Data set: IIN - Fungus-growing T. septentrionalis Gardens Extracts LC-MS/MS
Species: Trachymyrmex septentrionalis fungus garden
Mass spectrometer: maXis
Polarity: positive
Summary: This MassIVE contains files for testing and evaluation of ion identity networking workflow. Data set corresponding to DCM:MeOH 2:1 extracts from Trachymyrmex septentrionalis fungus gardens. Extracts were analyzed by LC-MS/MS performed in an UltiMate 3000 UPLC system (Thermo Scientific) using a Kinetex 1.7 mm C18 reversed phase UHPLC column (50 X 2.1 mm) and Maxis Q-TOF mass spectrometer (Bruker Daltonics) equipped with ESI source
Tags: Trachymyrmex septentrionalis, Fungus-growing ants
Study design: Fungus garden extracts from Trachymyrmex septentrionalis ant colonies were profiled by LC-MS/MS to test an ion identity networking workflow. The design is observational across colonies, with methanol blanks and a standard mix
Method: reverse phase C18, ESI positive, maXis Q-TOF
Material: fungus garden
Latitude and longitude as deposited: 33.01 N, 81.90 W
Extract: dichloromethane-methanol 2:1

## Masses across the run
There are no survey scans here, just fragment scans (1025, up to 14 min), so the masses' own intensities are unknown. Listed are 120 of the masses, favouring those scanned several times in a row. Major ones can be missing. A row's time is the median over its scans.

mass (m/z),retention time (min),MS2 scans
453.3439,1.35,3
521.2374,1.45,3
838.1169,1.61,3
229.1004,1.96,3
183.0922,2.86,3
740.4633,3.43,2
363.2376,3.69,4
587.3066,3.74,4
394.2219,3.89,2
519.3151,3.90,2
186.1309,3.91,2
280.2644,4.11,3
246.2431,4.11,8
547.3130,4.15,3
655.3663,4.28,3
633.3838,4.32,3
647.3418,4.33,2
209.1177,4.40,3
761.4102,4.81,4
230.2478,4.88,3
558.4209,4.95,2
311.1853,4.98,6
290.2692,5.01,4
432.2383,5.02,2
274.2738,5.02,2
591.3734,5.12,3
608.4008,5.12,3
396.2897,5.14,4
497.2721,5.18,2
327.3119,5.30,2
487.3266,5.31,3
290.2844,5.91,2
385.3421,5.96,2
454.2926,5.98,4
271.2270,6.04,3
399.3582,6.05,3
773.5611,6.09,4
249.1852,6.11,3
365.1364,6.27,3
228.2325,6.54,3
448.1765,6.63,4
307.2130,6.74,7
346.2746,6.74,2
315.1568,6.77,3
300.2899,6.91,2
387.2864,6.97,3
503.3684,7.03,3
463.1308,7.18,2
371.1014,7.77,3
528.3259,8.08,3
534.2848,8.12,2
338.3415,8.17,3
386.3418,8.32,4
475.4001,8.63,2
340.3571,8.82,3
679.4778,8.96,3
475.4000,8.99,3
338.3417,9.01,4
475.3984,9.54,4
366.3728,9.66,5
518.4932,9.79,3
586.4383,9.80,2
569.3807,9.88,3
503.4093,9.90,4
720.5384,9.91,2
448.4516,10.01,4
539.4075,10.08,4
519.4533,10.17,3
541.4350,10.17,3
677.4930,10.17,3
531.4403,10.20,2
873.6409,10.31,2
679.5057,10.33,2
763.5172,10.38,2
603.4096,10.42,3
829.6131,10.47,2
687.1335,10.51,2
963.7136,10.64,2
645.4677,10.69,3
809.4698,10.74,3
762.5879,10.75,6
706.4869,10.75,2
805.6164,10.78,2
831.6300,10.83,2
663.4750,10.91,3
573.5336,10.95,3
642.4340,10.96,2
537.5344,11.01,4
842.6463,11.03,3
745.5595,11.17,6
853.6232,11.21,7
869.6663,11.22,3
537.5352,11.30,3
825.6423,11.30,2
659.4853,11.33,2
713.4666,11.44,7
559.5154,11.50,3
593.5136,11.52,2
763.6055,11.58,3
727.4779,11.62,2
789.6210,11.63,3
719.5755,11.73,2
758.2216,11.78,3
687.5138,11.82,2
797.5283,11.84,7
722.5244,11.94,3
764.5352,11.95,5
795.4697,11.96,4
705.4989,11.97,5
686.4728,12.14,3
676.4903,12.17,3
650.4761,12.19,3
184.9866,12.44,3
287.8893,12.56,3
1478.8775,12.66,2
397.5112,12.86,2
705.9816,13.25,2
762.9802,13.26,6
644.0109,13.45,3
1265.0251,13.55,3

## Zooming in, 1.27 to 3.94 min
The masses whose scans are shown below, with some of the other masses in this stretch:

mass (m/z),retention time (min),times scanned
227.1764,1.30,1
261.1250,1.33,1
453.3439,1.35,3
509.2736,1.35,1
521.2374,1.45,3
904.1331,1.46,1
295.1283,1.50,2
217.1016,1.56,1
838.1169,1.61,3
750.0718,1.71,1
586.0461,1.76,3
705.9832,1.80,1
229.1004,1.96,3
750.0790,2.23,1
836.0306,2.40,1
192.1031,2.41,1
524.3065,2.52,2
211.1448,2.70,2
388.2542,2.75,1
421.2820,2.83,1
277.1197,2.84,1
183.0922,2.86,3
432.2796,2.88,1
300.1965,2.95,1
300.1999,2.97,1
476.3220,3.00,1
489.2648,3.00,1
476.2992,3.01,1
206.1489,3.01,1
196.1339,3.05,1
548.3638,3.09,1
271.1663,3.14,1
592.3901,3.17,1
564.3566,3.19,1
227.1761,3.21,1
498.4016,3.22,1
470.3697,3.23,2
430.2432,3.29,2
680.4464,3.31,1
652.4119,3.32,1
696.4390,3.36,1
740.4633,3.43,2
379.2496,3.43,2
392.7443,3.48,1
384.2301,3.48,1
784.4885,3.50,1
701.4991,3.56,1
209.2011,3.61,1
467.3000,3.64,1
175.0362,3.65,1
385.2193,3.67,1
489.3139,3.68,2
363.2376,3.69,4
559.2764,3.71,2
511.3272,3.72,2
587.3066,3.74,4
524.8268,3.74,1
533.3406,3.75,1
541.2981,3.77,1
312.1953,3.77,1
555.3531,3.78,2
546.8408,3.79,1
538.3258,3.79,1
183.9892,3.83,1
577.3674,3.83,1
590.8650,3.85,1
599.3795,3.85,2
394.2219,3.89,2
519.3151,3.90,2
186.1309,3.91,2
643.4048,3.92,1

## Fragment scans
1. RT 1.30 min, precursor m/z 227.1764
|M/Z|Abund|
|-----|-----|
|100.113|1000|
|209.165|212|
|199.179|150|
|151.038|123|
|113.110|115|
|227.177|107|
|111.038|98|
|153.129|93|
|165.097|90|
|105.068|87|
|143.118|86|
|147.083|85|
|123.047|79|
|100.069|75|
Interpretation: [M+H]+ of C12H22N2O2; best candidate, uncertain: 1,8-diazacyclotetradecane-2,7-dione, O=C1CCCCC(=O)NCCCCCCN1. A better scan would help confirm this.
Annotated peaks:
100.113: C6H14N+
143.118: C7H15N2O+ (loss of C5H8O)
199.179: C11H23N2O+ (loss of CO)
209.165: C12H21N2O+ (loss of H2O)
227.177: C12H23N2O2+ (precursor)
Possible structures for C12H22N2O2 [M+H]+ (probability):
1,8-diazacyclotetradecane-2,7-dione, O=C1CCCCC(=O)NCCCCCCN1 0.59
other 0.41

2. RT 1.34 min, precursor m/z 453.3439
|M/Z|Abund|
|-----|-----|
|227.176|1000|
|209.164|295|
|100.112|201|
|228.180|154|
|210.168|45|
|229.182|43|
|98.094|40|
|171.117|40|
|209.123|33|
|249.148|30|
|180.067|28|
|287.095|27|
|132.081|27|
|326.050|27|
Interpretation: Elutes with scan 1, and together they fit one molecule, C12H22N2O2, as [M+H]+ there and [2M+H]+ here. That would make the ion C24H45N4O4+.
Annotated peaks:
100.112: C6H14N+
209.164: C12H21N2O+
227.176: C12H23N2O2+

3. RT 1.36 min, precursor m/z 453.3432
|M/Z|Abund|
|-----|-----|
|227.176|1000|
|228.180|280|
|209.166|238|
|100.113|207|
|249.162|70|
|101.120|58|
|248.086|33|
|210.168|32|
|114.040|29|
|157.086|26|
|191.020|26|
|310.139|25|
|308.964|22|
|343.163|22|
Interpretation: Appears at about the same time as scan 1, and the two masses fit one molecule, C12H22N2O2, as [M+H]+ there and [2M+H]+ here. The ion is then C24H45N4O4+.
Annotated peaks:
100.113: C6H14N+
209.166: C12H21N2O+
227.176: C12H23N2O2+

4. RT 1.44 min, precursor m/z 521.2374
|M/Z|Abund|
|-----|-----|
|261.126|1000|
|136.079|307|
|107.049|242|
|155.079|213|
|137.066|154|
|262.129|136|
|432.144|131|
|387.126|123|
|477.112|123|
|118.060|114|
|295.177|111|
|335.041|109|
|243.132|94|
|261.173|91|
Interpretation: The ion is C28H33N4O6+. A better scan would help confirm this.
Annotated peaks:
107.049: C7H7O+
118.060: C3H8N3O2+
261.126: C19H17O+
295.177: C14H23N4O3+
432.144: C25H22NO6+ (loss of C3H11N3)

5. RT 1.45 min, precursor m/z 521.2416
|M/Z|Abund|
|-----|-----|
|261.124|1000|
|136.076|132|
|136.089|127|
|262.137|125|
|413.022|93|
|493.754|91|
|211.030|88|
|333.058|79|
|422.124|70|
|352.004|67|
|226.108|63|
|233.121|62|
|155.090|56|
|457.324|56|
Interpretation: The ion is C28H33N4O6+. A better scan would help confirm this.
Annotated peaks:
136.076: C8H10NO+
226.108: C11H16NO4+
261.124: C14H17N2O3+

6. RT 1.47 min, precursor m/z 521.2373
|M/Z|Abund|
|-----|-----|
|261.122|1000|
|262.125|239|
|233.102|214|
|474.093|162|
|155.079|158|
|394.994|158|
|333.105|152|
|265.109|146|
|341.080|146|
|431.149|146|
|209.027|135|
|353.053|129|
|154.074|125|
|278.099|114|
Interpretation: The ion is C28H33N4O6+. A better scan would help confirm this.
Annotated peaks:
261.122: C14H17N2O3+
333.105: C16H17N2O6+
353.053: C16H9N4O6+
431.149: C26H23O6+ (loss of C2H10N4)

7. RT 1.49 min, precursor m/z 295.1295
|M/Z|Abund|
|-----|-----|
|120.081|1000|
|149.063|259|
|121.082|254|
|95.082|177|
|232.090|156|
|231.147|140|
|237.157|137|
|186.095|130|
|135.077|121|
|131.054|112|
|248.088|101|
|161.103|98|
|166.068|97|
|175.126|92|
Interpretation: C14H19N2O5+; most likely C14H18N2O5 as [M+H]+. No structure assigned.

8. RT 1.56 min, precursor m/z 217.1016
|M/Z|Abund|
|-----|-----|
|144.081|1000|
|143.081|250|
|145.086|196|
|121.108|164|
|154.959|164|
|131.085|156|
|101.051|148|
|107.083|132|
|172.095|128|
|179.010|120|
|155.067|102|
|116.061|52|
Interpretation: No confident match or formula.

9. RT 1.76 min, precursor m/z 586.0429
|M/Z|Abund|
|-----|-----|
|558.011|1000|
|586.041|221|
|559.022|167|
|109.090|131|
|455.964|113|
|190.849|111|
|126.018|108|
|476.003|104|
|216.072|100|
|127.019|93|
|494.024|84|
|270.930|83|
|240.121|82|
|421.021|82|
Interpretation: Losses from the precursor: C2H4 to 558.011. Low-mass fragments fit 126.018 C5H4NO3+.

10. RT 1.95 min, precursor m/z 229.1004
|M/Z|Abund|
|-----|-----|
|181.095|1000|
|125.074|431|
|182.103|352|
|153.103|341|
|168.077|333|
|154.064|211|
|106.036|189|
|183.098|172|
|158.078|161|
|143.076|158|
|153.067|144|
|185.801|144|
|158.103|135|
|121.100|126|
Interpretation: The ion is C10H17N2O2S+. A better scan would help confirm this.

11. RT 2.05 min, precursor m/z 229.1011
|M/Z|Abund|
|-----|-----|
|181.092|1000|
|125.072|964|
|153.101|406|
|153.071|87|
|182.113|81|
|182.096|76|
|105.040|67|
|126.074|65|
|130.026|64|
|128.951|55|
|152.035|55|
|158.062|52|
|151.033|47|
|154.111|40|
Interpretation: C10H17N2O2S+; most likely C10H16N2O2S as [M+H]+. No structure assigned. A better scan would help confirm this.
Annotated peaks:
125.072: C6H9N2O+
151.033: C7H7N2S+
153.101: C8H13N2O+ (loss of C2H4OS)
Possible structures for C10H16N2O2S [M+H]+ (probability):
cyclo(methionylpropyl), CSCCC1NC(=O)C2CCCN2C1=O 0.33
other 0.67

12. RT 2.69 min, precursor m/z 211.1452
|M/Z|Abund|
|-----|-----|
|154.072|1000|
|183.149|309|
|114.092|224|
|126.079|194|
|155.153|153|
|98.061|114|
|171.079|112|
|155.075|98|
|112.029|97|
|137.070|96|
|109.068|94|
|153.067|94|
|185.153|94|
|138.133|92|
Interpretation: [M+H]+ of C11H18N2O2; a weak lead is Cyclo(proline-leucine), CC(C)CC1NC(=O)C2CCCN2C1=O or something close to it.
Annotated peaks:
98.061: C5H8NO+
114.092: C6H12NO+ (loss of C5H7NO)
137.070: C7H9N2O+ (loss of C4H10O)
153.067: C7H9N2O2+ (loss of C4H10)
183.149: C10H19N2O+ (loss of CO)

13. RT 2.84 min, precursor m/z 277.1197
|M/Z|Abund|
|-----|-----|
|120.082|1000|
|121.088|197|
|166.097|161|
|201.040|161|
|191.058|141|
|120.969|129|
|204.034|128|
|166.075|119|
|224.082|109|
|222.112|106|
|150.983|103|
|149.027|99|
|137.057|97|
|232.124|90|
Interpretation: Ion formula probably C14H17N2O4+. A better scan would help confirm this.

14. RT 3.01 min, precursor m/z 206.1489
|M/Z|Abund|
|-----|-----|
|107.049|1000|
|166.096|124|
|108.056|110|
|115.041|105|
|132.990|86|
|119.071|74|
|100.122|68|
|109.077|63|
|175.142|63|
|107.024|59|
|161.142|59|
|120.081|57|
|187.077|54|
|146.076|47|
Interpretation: Candidate ion formulas, none certain: C8H20N3O3+ 0.25.

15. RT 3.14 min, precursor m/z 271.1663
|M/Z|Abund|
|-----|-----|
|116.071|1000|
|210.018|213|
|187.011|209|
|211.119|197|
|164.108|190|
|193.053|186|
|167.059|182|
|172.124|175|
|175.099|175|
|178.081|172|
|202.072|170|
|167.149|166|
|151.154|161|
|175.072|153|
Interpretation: Low-mass fragments fit 164.108 C10H14NO+, 116.071 C5H10NO2+. Candidate ion formulas, none certain: C13H23N2O4+ 0.08.

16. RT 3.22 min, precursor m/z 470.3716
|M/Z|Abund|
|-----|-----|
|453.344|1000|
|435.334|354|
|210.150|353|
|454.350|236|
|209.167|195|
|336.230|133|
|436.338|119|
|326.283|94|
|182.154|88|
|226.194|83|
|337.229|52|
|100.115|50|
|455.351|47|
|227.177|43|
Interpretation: C24H48N5O4+; most likely C24H44N4O4 as [M+NH4]+. No structure assigned.
Annotated peaks:
182.154: C11H20NO+
210.150: C12H20NO2+
227.177: C12H23N2O2+
435.334: C24H43N4O3+ (loss of H2O + NH3)
453.344: C24H45N4O4+ (loss of NH3)
Possible structures for C24H44N4O4 [M+NH4]+ (probability):
O=C1CCCCC(=O)NCCCCCCNC(=O)CCCCC(=O)NCCCCCCN1 0.45
O=C1CCCCCNC(=O)CCCCCNC(=O)CCCCCNC(=O)CCCCCN1 0.05
other 0.50

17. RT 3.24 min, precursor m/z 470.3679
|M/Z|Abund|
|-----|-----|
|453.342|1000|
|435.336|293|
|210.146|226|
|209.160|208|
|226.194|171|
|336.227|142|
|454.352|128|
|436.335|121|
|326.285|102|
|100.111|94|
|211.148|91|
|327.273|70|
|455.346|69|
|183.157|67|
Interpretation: C24H48N5O4+; most likely C24H44N4O4 as [M+NH4]+. No structure assigned.
Annotated peaks:
100.111: C6H14N+
209.160: C7H21N4O3+
210.146: C7H20N3O4+
327.273: C17H35N4O2+
435.336: C24H43N4O3+ (loss of H2O + NH3)
453.342: C24H45N4O4+ (loss of NH3)
Possible structures for C24H44N4O4 [M+NH4]+ (probability):
O=C1CCCCC(=O)NCCCCCCNC(=O)CCCCC(=O)NCCCCCCN1 0.45
O=C1CCCCCNC(=O)CCCCCNC(=O)CCCCCNC(=O)CCCCCN1 0.05
other 0.50

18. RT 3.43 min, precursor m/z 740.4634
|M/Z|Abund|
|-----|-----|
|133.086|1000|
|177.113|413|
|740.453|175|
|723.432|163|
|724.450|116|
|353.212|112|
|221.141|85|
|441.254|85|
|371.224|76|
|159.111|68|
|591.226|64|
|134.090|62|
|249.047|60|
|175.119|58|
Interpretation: [M+NH4]+ of C32H66O17; best candidate, uncertain: HO-PEG16-OH, OCCOCCOCCOCCOCCOCCOCCOCCOCCOCCOCCOCCOCCOCCOCCOCCO.
Annotated peaks:
133.086: C6H13O3+
177.113: C8H17O4+
353.212: C23H29O3+
723.432: C32H67O17+ (loss of NH3)
Possible structures for C32H66O17 [M+NH4]+ (probability):
HO-PEG16-OH, OCCOCCOCCOCCOCCOCCOCCOCCOCCOCCOCCOCCOCCOCCOCCOCCO 0.54
other 0.46

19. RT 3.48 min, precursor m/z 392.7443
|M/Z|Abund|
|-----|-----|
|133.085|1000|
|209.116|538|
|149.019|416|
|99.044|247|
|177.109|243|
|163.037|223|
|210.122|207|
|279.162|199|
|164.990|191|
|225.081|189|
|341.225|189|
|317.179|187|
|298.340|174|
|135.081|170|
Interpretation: Low-mass fragments fit 135.081 C9H11O+.

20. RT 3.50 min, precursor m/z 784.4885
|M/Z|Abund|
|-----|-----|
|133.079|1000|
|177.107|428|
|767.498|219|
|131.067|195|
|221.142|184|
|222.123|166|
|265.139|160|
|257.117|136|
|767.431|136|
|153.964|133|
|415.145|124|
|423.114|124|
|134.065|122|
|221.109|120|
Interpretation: Ion formula probably C34H74NO18+. A better scan would help confirm this. Some main peaks are unassigned, so the spectrum may be mixed.

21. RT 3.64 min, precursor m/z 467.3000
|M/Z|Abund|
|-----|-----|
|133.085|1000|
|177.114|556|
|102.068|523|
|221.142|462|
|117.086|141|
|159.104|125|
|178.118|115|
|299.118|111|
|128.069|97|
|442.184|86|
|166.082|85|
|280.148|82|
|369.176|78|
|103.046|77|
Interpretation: Ion formula probably C26H43O7+.

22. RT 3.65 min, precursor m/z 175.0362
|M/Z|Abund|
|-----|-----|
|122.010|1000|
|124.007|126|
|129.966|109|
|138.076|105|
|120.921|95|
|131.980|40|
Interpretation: Candidate ion formulas, none certain: C6H11N2S2+ 0.37.

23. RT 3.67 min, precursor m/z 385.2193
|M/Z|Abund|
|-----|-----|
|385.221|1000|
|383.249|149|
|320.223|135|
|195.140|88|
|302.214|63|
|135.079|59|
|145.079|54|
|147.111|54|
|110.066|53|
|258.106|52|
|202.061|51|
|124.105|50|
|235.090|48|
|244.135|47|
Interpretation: Low-mass fragments fit 147.111 C6H15N2O2+.

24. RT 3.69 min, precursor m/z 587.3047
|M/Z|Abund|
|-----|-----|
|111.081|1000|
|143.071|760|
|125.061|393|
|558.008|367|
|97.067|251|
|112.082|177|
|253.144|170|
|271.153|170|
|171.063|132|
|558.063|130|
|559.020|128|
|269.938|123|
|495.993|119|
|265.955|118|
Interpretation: Low-mass fragments fit 125.061 C7H9O2+, 111.081 C7H11O+.

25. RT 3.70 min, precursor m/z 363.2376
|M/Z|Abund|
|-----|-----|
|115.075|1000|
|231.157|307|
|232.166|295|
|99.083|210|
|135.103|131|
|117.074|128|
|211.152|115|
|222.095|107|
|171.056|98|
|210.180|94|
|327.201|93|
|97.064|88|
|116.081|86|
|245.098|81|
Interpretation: Candidate ion formulas, none certain: C19H31N4O3+ 0.09.

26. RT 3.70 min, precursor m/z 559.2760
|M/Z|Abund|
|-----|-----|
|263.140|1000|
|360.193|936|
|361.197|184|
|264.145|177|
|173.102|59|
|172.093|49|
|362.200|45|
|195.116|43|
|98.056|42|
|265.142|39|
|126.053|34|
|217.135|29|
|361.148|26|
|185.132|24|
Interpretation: C28H39N4O8+; most likely C28H38N4O8 as [M+H]+. No structure assigned.
Annotated peaks:
173.102: C6H13N4O2+
195.116: C15H15+
263.140: C14H19N2O3+
Possible structures for C28H38N4O8 [M+H]+ (probability):
CC(C)C(NC(=O)CCC(=O)O)C(=O)N1CCCC1C(=O)N1CCCC1C(=O)NC(Cc1ccccc1)C(=O)O (in silico) 0.14
other 0.86

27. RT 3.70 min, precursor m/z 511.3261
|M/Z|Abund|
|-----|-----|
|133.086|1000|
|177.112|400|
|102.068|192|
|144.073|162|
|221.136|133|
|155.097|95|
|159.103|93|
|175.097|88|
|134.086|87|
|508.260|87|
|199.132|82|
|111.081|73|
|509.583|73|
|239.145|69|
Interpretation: Ion formula probably C28H47O8+.
Annotated peaks:
111.081: C7H11O+
175.097: C8H15O4+
199.132: C11H19O3+
239.145: C17H19O+

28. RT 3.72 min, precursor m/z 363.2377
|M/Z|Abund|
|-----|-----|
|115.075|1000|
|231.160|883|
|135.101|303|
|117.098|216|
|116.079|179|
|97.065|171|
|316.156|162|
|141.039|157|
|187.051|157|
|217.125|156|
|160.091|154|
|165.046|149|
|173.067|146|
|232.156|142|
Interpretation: Low-mass fragments fit 135.101 C6H15O3+. Candidate ion formulas, none certain: C18H35O7+ 0.16.

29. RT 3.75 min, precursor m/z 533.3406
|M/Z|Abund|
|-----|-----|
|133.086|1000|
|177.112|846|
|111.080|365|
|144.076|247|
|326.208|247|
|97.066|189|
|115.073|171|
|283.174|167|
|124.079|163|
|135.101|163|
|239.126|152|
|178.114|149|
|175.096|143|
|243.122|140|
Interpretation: Low-mass fragments fit 144.076 C5H10N3O2+, 135.101 C6H15O3+, 97.066 C6H9O+.

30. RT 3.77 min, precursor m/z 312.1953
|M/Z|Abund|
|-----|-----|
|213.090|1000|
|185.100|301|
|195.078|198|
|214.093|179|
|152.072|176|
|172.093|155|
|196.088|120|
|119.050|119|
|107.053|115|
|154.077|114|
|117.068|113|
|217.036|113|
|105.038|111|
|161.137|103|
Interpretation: Ion formula probably C20H26NO2+.
Annotated peaks:
117.068: C9H9+
119.050: C8H7O+
213.090: C14H13O2+ (loss of C6H13N)

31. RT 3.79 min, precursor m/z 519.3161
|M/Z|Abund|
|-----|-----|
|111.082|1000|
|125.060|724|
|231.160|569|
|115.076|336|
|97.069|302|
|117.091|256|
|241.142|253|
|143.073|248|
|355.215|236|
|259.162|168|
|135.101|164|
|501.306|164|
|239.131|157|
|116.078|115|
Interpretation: Losses from the precursor: H2O to 501.306. Low-mass fragments fit 135.101 C6H15O3+, 111.082 C7H11O+. Candidate ion formulas, none certain: C25H48N2O7P+ 0.11.

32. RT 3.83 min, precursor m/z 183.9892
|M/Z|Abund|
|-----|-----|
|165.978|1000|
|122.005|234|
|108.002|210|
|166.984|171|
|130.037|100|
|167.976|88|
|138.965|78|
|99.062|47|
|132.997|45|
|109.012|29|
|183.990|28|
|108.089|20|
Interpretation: [M+H]+ of C7H5NOS2; best candidate, uncertain: 2-hydroxysulfanyl-1,3-benzothiazole, OSc1nc2ccccc2s1.
Annotated peaks:
122.005: C6H4NS+ (loss of CH2OS)
165.978: C7H4NS2+ (loss of H2O)
183.990: C7H6NOS2+ (precursor)
Possible structures for C7H5NOS2 [M+H]+ (probability):
2-hydroxysulfanyl-1,3-benzothiazole, OSc1nc2ccccc2s1 0.59
other 0.41

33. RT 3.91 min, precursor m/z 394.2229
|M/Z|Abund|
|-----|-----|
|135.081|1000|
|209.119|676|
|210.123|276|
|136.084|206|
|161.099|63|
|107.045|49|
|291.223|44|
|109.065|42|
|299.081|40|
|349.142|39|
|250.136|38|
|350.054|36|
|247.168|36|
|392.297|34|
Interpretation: [M+NH4]+ of C21H28O6, probably Bisphenol A bis(2,3-dihydroxypropyl) ether, CC(C)(c1ccc(OCC(O)CO)cc1)c1ccc(OCC(O)CO)cc1.
Annotated peaks:
109.065: C7H9O+
135.081: C9H11O+
209.119: C12H17O3+
Possible structures for C21H28O6 [M+NH4]+ (probability):
Bisphenol A bis(2,3-dihydroxypropyl) ether, CC(C)(c1ccc(OCC(O)CO)cc1)c1ccc(OCC(O)CO)cc1 0.84
other 0.16

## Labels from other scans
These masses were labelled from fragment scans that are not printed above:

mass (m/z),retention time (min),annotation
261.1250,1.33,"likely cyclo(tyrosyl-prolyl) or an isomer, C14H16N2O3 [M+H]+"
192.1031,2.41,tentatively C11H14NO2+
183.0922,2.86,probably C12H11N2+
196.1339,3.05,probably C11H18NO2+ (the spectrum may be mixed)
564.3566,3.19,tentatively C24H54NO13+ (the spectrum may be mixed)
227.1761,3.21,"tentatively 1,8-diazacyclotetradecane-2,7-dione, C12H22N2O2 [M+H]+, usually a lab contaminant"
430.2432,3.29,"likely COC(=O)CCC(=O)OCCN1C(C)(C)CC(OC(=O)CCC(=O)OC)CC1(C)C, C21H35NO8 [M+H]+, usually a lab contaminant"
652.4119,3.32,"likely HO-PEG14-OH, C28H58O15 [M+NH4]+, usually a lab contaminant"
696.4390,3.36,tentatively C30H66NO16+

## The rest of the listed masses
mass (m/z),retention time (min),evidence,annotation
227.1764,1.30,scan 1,"tentatively 1,8-diazacyclotetradecane-2,7-dione, C12H22N2O2 [M+H]+, usually a lab contaminant"
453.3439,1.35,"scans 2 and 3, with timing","probably [2M+H]+ of the molecule that gives 227.1764 (tentatively 1,8-diazacyclotetradecane-2,7-dione), usually a lab contaminant"
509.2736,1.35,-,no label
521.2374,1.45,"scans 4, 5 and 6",probably C28H33N4O6+
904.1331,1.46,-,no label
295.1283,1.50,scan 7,probably C14H18N2O5 [M+H]+
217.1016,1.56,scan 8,no label
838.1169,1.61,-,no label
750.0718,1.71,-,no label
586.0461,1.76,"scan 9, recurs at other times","no label (perhaps background, or a peak's tail)"
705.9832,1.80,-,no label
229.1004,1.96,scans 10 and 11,probably C10H16N2O2S [M+H]+
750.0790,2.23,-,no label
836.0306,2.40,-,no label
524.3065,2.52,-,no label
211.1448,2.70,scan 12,"tentatively Cyclo(proline-leucine) or an isomer, C11H18N2O2 [M+H]+"
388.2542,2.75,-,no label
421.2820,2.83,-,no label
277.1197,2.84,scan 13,tentatively C14H17N2O4+
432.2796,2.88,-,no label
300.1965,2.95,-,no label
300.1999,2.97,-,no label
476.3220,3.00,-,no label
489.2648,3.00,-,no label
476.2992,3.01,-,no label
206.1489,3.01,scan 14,no label
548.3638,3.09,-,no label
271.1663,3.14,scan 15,no label
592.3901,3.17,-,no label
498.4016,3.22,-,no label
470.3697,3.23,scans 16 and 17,probably C24H44N4O4 [M+NH4]+
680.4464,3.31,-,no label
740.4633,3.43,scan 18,"tentatively HO-PEG16-OH, C32H66O17 [M+NH4]+, usually a lab contaminant"
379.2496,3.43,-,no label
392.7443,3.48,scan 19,no label
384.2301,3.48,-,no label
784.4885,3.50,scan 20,tentatively C34H74NO18+ (the spectrum may be mixed)
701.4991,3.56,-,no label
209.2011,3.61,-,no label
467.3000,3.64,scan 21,"tentatively C26H43O7+, in a PEG-type series, so probably a contaminant"
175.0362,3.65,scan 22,no label
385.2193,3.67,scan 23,no label
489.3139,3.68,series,"likely an ethoxylated polymer, in a series with steps of C2H4O"
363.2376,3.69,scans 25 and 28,no label
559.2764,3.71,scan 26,probably C28H38N4O8 [M+H]+
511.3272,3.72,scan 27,"tentatively C28H47O8+, in a PEG-type series, so probably a contaminant"
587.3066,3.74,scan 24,no label
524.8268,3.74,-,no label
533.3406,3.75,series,"likely an ethoxylated polymer, in a series with steps of C2H4O"
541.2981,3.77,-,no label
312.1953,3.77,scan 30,tentatively C20H26NO2+
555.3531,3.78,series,"likely an ethoxylated polymer, in a series with steps of C2H4O"
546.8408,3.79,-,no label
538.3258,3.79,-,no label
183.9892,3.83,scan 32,"tentatively 2-hydroxysulfanyl-1,3-benzothiazole, C7H5NOS2 [M+H]+, usually a lab contaminant"
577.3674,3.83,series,"likely an ethoxylated polymer, in a series with steps of C2H4O"
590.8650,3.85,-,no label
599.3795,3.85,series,"likely an ethoxylated polymer, in a series with steps of C2H4O"
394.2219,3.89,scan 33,"likely Bisphenol A bis(2,3-dihydroxypropyl) ether, C21H28O6 [M+NH4]+, usually a lab contaminant"
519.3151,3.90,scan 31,no label
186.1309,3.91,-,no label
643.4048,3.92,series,"likely an ethoxylated polymer, in a series with steps of C2H4O"

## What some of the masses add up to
- At 1.30 min, 2 masses probably come from one molecule, tentatively 1,8-diazacyclotetradecane-2,7-dione (C12H22N2O2), usually a lab contaminant: 227.1764 [M+H]+ and 453.3439 [2M+H]+.